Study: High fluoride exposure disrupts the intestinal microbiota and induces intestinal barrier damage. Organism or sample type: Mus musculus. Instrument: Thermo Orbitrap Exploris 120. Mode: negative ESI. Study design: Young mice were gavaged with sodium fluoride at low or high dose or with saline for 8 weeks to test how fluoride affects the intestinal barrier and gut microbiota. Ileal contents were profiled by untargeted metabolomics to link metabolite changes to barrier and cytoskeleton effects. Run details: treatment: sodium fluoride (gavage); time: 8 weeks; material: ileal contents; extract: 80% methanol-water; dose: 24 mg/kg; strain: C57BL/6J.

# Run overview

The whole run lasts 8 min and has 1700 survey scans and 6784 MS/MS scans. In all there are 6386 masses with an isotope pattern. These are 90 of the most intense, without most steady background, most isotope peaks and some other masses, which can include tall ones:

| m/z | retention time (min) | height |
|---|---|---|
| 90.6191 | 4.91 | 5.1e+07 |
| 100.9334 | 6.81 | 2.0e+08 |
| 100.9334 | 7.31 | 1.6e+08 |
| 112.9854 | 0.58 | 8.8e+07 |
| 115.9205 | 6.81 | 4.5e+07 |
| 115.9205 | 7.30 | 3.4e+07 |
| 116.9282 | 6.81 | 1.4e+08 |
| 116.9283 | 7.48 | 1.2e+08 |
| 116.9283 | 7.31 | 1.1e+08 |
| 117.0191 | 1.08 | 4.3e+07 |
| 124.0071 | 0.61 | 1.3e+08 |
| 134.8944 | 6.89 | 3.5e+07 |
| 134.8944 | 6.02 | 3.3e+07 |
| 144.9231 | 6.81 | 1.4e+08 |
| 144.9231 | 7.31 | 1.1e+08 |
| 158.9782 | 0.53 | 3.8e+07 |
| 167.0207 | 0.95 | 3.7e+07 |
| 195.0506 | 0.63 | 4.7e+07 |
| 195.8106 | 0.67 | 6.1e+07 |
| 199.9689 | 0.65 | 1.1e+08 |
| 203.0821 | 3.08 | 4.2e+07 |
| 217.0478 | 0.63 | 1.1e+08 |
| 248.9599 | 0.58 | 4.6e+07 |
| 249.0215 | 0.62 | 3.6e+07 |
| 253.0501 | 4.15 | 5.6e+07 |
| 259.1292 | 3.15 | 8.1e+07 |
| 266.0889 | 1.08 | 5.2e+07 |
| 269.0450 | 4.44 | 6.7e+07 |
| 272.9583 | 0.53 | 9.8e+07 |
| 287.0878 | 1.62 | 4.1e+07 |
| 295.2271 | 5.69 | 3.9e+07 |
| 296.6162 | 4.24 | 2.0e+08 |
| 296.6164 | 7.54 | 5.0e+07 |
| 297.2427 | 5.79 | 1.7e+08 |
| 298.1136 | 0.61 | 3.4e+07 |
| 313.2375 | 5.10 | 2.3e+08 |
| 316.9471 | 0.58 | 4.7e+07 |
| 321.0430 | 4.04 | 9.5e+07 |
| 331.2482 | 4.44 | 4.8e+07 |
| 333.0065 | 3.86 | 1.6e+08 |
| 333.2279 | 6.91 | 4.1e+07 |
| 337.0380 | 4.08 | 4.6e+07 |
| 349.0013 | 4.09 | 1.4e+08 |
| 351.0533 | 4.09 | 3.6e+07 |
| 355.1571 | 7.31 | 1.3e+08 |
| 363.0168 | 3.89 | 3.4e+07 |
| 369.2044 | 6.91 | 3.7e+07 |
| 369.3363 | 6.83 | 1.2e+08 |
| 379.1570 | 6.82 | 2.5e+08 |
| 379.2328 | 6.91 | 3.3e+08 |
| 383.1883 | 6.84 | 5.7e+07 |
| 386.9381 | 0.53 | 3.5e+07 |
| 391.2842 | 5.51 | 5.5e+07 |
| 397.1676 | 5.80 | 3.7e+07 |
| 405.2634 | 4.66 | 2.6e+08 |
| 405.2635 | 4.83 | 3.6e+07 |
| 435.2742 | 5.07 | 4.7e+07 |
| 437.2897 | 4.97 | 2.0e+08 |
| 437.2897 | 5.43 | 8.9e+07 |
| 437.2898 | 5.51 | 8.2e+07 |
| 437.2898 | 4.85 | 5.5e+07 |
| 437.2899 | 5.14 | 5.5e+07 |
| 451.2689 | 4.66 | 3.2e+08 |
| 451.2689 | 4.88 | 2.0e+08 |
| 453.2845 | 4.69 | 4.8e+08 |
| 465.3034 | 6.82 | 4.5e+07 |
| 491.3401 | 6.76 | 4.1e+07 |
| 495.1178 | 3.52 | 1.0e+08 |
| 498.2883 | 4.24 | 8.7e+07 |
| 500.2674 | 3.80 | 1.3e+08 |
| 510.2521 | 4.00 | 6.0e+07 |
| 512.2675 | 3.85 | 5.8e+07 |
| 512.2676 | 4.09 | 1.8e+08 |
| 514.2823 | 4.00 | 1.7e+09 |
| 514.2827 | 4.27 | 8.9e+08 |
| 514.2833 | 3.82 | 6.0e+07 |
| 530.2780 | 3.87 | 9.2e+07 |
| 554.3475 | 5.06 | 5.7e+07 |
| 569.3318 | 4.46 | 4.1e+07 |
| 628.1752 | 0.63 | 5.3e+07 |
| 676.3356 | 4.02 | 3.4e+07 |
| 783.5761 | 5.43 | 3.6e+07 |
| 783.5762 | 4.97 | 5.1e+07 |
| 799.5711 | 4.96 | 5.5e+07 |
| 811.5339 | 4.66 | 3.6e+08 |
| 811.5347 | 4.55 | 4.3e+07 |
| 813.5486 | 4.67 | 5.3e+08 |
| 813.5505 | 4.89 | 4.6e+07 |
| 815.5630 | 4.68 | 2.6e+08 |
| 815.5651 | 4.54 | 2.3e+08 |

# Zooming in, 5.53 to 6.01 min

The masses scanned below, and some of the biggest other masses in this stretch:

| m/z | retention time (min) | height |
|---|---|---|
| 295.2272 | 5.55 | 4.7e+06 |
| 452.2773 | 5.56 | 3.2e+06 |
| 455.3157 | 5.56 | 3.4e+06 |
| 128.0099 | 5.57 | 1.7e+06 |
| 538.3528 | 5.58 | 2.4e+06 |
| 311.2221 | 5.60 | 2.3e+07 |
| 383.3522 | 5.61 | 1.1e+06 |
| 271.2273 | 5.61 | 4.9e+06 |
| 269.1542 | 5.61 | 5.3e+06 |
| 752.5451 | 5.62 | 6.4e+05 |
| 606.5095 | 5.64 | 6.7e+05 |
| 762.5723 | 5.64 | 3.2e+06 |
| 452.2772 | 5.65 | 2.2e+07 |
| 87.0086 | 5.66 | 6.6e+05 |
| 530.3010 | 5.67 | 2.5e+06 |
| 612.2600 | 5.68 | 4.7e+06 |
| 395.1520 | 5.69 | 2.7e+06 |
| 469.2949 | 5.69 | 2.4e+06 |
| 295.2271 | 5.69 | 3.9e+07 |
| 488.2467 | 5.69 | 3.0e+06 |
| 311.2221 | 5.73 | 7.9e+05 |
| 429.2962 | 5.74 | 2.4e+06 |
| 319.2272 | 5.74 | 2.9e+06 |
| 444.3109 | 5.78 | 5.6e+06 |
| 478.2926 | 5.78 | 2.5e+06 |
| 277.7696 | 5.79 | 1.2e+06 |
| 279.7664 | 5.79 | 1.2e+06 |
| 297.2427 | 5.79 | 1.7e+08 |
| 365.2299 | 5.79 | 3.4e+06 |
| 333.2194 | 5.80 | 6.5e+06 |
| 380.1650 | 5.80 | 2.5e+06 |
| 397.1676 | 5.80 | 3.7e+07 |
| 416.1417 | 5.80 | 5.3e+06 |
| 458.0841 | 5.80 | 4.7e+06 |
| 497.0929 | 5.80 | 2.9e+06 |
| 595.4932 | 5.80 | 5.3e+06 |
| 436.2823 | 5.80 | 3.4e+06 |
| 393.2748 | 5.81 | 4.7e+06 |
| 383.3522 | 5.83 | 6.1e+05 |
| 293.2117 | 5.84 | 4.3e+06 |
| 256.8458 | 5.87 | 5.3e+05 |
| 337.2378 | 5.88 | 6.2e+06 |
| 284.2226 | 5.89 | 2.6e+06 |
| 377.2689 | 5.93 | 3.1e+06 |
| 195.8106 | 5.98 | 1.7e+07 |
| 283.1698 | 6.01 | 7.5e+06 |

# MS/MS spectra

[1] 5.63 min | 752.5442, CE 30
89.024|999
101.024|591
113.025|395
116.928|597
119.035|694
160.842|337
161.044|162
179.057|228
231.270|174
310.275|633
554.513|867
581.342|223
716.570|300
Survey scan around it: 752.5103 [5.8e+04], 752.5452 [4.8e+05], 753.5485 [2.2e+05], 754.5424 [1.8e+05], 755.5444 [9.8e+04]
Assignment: Tentatively the lipid HexCer 34:0;O3 (C40H79NO9, [M+Cl]-). Estimated probability 0.51.
Peak formulas, by exact mass:
89.024 C3H5O3-
101.024 C4H5O3-
113.025 C5H5O3-
119.035 C4H7O4-
161.044 C6H9O5-
179.057 C6H11O6-
310.275 C19H36NO2-
554.513 C34H68NO4- (loss of C6H11ClO5)

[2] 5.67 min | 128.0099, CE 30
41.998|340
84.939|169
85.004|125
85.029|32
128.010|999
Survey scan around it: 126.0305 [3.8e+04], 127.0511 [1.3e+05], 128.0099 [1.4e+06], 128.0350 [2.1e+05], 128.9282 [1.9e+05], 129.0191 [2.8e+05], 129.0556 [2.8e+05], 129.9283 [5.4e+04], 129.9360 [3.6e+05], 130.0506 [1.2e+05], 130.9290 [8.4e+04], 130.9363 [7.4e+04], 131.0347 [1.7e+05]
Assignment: Composition C3H2N3O3-; not identified further. Estimated probability 1.00.
Peak formulas, by exact mass:
41.998 CNO- (loss of C2H2N2O2)
85.004 C2HN2O2- (loss of HNCO)
128.010 precursor

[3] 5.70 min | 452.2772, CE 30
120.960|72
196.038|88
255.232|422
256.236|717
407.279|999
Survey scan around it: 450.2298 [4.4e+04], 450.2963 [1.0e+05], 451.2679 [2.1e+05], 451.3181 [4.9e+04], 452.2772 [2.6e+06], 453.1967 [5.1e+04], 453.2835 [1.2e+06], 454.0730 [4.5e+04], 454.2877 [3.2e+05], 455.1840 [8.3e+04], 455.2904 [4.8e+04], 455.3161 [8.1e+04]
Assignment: lysophosphatidylethanolamine; LPE 16:0; C21H44NO7P; [M-H]-.
Peak formulas, by exact mass:
196.038 C5H11NO5P-
255.232 C16H31O2- (loss of C5H12NO5P)

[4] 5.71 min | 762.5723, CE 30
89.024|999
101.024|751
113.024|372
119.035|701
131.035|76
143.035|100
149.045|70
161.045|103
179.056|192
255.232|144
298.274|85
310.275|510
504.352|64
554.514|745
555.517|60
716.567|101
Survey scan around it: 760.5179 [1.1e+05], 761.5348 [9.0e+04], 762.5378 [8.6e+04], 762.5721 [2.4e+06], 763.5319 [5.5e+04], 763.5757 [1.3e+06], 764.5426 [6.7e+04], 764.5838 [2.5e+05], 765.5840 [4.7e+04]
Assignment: Comes out with scan 1, and together they fit one molecule, C40H79NO9, as [M+Cl]- there and [M+HCOO]- here. That would make the ion C41H80NO11-.
Peak formulas, by exact mass:
89.024 C3H5O3-
101.024 C4H5O3-
113.024 C5H5O3-
119.035 C4H7O4-
131.035 C5H7O4-
143.035 C6H7O4-
149.045 C5H9O5-
161.045 C6H9O5-
179.056 C6H11O6-
255.232 C16H31O2-
298.274 C18H36NO2-
310.275 C19H36NO2-
504.352 C26H50NO8-
554.514 C34H68NO4-
716.567 C40H78NO9- (loss of CH2O2)

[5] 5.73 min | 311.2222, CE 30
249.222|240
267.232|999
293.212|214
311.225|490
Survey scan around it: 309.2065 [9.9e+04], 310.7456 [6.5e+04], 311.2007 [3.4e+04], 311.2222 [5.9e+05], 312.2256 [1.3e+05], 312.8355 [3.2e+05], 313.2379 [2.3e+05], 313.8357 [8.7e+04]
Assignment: Composition C18H31O4-; not identified further. Estimated probability 1.00. Likely class: Fatty Acyls.
Peak formulas, by exact mass:
249.222 C17H29O- (loss of CH2O3)
267.232 C17H31O2- (loss of CO2)
293.212 C18H29O3- (loss of H2O)
311.225 precursor

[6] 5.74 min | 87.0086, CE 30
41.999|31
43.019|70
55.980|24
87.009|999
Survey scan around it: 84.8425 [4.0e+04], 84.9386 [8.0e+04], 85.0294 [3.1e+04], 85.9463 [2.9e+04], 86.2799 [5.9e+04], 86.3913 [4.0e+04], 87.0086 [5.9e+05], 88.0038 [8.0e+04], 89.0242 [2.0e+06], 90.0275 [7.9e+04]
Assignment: Composition C3H3O3-; not identified further. Estimated probability 1.00.
Peak formulas, by exact mass:
43.019 C2H3O- (loss of CO2)
87.009 precursor

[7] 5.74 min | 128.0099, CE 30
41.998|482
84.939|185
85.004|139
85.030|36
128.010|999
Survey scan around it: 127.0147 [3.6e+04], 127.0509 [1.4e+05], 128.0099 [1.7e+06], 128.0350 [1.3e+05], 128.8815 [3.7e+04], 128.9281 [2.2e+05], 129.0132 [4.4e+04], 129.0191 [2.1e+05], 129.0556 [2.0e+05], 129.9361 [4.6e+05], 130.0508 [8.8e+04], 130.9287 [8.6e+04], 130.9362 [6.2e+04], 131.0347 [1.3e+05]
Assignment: Composition C3H2N3O3-; not identified further. Estimated probability 1.00.
Peak formulas, by exact mass:
41.998 CNO- (loss of C2H2N2O2)
85.004 C2HN2O2- (loss of HNCO)
128.010 precursor

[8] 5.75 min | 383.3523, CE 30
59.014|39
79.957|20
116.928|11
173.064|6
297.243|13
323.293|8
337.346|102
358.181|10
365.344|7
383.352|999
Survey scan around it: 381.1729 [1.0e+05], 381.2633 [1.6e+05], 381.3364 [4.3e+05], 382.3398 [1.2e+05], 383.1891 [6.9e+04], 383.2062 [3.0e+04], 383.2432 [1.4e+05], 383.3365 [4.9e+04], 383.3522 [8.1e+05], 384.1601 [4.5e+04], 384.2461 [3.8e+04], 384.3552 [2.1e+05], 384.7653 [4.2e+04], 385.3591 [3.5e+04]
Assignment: Composition C24H47O3-; not identified further. Estimated probability 1.00. Likely class: Fatty Acyls.
Peak formulas, by exact mass:
59.014 C2H3O2-
297.243 C18H33O3- (loss of C6H14)
337.346 C23H45O- (loss of CH2O2)
383.352 precursor

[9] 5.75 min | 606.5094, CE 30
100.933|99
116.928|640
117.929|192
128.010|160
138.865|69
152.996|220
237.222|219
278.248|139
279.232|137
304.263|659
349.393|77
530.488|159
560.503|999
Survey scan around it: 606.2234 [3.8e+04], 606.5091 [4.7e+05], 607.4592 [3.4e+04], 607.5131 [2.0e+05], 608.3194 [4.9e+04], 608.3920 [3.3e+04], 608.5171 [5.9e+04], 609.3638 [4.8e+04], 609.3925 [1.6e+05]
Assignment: Composition C37H68NO5-; not identified further. Estimated probability 1.00. Likely class: Sphingolipids.
Peak formulas, by exact mass:
237.222 C16H29O-
278.248 C18H32NO-
279.232 C18H31O2-
304.263 C20H34NO-
560.503 C36H66NO3- (loss of CH2O2)

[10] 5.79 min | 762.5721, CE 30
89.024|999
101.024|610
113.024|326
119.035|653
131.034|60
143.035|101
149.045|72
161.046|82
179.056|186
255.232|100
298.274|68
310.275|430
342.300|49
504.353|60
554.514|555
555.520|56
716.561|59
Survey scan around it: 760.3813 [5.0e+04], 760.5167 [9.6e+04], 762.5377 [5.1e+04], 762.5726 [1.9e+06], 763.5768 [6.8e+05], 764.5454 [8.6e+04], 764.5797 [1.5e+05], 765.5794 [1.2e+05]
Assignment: Elutes with scan 1, and the two masses fit one molecule, C40H79NO9, as [M+Cl]- there and [M+HCOO]- here. The ion is then C41H80NO11-.
Peak formulas, by exact mass:
89.024 C3H5O3-
101.024 C4H5O3-
113.024 C5H5O3-
119.035 C4H7O4-
131.034 C5H7O4-
143.035 C6H7O4-
149.045 C5H9O5-
161.046 C6H9O5-
179.056 C6H11O6-
255.232 C16H31O2-
298.274 C18H36NO2-
310.275 C19H36NO2-
342.300 C20H40NO3-
504.353 C26H50NO8-
554.514 C34H68NO4-

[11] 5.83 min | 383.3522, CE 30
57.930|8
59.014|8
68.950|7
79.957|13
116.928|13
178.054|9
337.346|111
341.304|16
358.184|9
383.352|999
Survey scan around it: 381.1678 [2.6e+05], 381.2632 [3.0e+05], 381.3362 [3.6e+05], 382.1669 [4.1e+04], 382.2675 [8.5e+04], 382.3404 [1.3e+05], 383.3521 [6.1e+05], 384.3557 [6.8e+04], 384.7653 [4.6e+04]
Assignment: Composition C24H47O3-; not identified further. Estimated probability 1.00. Likely class: Fatty Acyls.
Peak formulas, by exact mass:
59.014 C2H3O2-
337.346 C23H45O- (loss of CH2O2)
383.352 precursor

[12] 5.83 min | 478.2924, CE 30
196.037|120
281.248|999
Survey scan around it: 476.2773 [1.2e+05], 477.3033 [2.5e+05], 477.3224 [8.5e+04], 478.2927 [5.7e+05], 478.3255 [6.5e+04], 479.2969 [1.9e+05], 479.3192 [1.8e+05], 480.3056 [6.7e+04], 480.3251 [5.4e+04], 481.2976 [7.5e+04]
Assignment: LPE 18:1, C23H46NO7P, [M-H]-; lysophosphatidylethanolamine by its class-specific fragments. The chain is known only by its carbons and double bonds.
Peak formulas, by exact mass:
196.037 C5H11NO5P-
281.248 C18H33O2- (loss of C5H12NO5P)

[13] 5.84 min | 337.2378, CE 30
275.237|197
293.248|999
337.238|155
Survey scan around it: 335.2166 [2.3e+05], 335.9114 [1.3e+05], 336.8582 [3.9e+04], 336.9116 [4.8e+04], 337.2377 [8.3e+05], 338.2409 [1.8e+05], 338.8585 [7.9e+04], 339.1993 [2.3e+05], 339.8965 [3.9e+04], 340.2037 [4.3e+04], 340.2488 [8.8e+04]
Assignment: Ion C20H33O4-, likely [M-H]- of C20H34O4; structure open. Estimated probability 0.99.
Peak formulas, by exact mass:
275.237 C19H31O- (loss of CH2O3)
293.248 C19H33O2- (loss of CO2)
337.238 precursor

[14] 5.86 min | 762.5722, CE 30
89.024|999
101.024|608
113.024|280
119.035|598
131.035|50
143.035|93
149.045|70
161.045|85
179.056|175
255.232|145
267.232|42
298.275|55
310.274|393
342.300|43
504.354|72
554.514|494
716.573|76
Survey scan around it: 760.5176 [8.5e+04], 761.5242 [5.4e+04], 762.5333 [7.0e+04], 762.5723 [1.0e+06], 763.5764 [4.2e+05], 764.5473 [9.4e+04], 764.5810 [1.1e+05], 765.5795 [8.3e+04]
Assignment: This mass peaks at the same time as that of scan 1, and the two masses fit one molecule, C40H79NO9, as [M+Cl]- there and [M+HCOO]- here. So this ion is probably C41H80NO11-.
Peak formulas, by exact mass:
89.024 C3H5O3-
101.024 C4H5O3-
113.024 C5H5O3-
119.035 C4H7O4-
131.035 C5H7O4-
143.035 C6H7O4-
149.045 C5H9O5-
161.045 C6H9O5-
179.056 C6H11O6-
255.232 C16H31O2-
267.232 C17H31O2-
298.275 C18H36NO2-
310.274 C19H36NO2-
504.354 C26H50NO8-
554.514 C34H68NO4-

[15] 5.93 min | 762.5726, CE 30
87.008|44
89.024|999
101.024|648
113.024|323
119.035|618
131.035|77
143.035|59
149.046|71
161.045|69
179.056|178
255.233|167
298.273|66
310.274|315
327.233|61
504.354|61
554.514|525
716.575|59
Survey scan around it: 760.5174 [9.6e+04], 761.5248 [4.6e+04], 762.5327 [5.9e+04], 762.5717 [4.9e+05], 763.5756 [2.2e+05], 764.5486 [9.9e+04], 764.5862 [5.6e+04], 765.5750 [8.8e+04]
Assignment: This mass peaks at the same time as that of scan 1, and the two masses fit one molecule, C40H79NO9, as [M+Cl]- there and [M+HCOO]- here. The ion is then C41H80NO11-.
Peak formulas, by exact mass:
87.008 C3H3O3-
89.024 C3H5O3-
101.024 C4H5O3-
113.024 C5H5O3-
119.035 C4H7O4-
131.035 C5H7O4-
143.035 C6H7O4-
149.046 C5H9O5-
161.045 C6H9O5-
179.056 C6H11O6-
255.233 C16H31O2-
310.274 C19H36NO2-
327.233 C22H31O2-
504.354 C26H50NO8-
554.514 C34H68NO4-

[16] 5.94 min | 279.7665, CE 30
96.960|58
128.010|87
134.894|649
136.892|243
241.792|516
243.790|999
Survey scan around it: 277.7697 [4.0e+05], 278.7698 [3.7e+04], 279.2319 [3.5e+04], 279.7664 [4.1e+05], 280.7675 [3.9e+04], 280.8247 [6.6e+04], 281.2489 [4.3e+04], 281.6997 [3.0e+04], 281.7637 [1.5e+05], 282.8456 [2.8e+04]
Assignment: Reads as inorganic or metal-containing ion. Estimated probability 0.80.

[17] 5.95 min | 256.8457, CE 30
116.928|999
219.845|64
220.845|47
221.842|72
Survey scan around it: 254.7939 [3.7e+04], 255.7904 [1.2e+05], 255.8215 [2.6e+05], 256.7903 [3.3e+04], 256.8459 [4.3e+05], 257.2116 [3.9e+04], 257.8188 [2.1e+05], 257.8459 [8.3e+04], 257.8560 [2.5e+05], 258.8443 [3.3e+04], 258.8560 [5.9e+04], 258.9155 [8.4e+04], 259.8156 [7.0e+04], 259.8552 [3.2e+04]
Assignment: Reads as inorganic or metal-containing ion. Estimated probability 0.80.

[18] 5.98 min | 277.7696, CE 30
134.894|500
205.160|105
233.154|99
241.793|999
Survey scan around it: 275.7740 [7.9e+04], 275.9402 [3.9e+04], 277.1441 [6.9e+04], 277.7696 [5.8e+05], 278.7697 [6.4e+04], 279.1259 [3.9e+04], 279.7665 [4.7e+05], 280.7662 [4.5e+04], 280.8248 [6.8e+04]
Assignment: Reads as inorganic or metal-containing ion. Estimated probability 0.80.

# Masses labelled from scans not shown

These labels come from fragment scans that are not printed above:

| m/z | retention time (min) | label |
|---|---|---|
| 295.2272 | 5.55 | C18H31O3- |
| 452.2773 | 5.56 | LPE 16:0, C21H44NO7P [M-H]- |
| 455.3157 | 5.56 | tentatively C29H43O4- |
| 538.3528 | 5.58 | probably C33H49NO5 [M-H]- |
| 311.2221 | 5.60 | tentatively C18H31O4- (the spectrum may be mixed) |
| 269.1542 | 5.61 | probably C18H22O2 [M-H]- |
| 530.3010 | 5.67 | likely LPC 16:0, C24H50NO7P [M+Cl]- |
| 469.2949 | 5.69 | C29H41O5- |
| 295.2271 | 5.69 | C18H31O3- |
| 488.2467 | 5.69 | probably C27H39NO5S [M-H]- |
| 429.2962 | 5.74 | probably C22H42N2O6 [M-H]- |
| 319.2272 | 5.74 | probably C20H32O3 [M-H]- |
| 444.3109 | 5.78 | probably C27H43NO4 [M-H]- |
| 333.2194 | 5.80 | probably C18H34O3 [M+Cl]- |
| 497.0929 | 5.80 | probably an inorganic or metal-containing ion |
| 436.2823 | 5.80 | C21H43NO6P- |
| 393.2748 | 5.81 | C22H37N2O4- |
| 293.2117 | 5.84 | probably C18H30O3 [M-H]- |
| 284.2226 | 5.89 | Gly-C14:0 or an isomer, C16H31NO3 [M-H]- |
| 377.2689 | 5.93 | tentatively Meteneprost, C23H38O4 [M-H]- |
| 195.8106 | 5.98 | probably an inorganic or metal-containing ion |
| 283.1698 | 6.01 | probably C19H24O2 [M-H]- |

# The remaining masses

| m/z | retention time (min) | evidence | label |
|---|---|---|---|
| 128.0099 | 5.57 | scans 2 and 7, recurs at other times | C3H2N3O3- (perhaps background, or a peak's tail) |
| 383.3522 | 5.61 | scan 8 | C24H47O3- |
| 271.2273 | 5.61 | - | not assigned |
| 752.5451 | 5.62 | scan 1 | tentatively HexCer 34:0;O3, C40H79NO9 [M+Cl]- |
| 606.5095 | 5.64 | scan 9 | C37H68NO5- |
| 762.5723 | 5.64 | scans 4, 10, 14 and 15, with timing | probably [M+HCOO]- of the molecule that gives 752.5451 (tentatively HexCer 34:0;O3) |
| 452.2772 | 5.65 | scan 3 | LPE 16:0, C21H44NO7P [M-H]- |
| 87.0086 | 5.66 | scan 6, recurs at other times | C3H3O3- (perhaps background, or a peak's tail) |
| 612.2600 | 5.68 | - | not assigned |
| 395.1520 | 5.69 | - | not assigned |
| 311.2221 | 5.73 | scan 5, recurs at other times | C18H31O4- (perhaps background, or a peak's tail) |
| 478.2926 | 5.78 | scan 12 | LPE 18:1, C23H46NO7P [M-H]- |
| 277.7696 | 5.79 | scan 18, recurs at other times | probably an inorganic or metal-containing ion (perhaps background, or a peak's tail) |
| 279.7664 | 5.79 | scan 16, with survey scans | probably an isotope peak of 277.7696 |
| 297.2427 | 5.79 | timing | probably [M-H]- of the molecule that gives 333.2194 (C18H34O3) |
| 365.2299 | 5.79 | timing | probably [M-H+HCOONa]- of the molecule that gives 333.2194 (C18H34O3) |
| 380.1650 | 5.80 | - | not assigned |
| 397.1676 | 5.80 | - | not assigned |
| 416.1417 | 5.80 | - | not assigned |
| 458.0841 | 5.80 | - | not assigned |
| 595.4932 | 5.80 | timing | probably [2M-H]- of the molecule that gives 333.2194 (C18H34O3) |
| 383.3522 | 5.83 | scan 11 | C24H47O3- |
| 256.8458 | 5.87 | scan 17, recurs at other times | probably an inorganic or metal-containing ion (perhaps background, or a peak's tail) |
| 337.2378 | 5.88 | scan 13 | probably C20H34O4 [M-H]- |

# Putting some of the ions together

- At 5.62 min, 2 masses probably come from one molecule, tentatively HexCer 34:0;O3 (C40H79NO9): 752.5451 [M+Cl]- and 762.5723 [M+HCOO]-.
- At 5.80 min, 4 masses probably come from one molecule, C18H34O3: 333.2194 [M+Cl]-, 297.2427 [M-H]-, 365.2299 [M-H+HCOONa]- and 595.4932 [2M-H]-.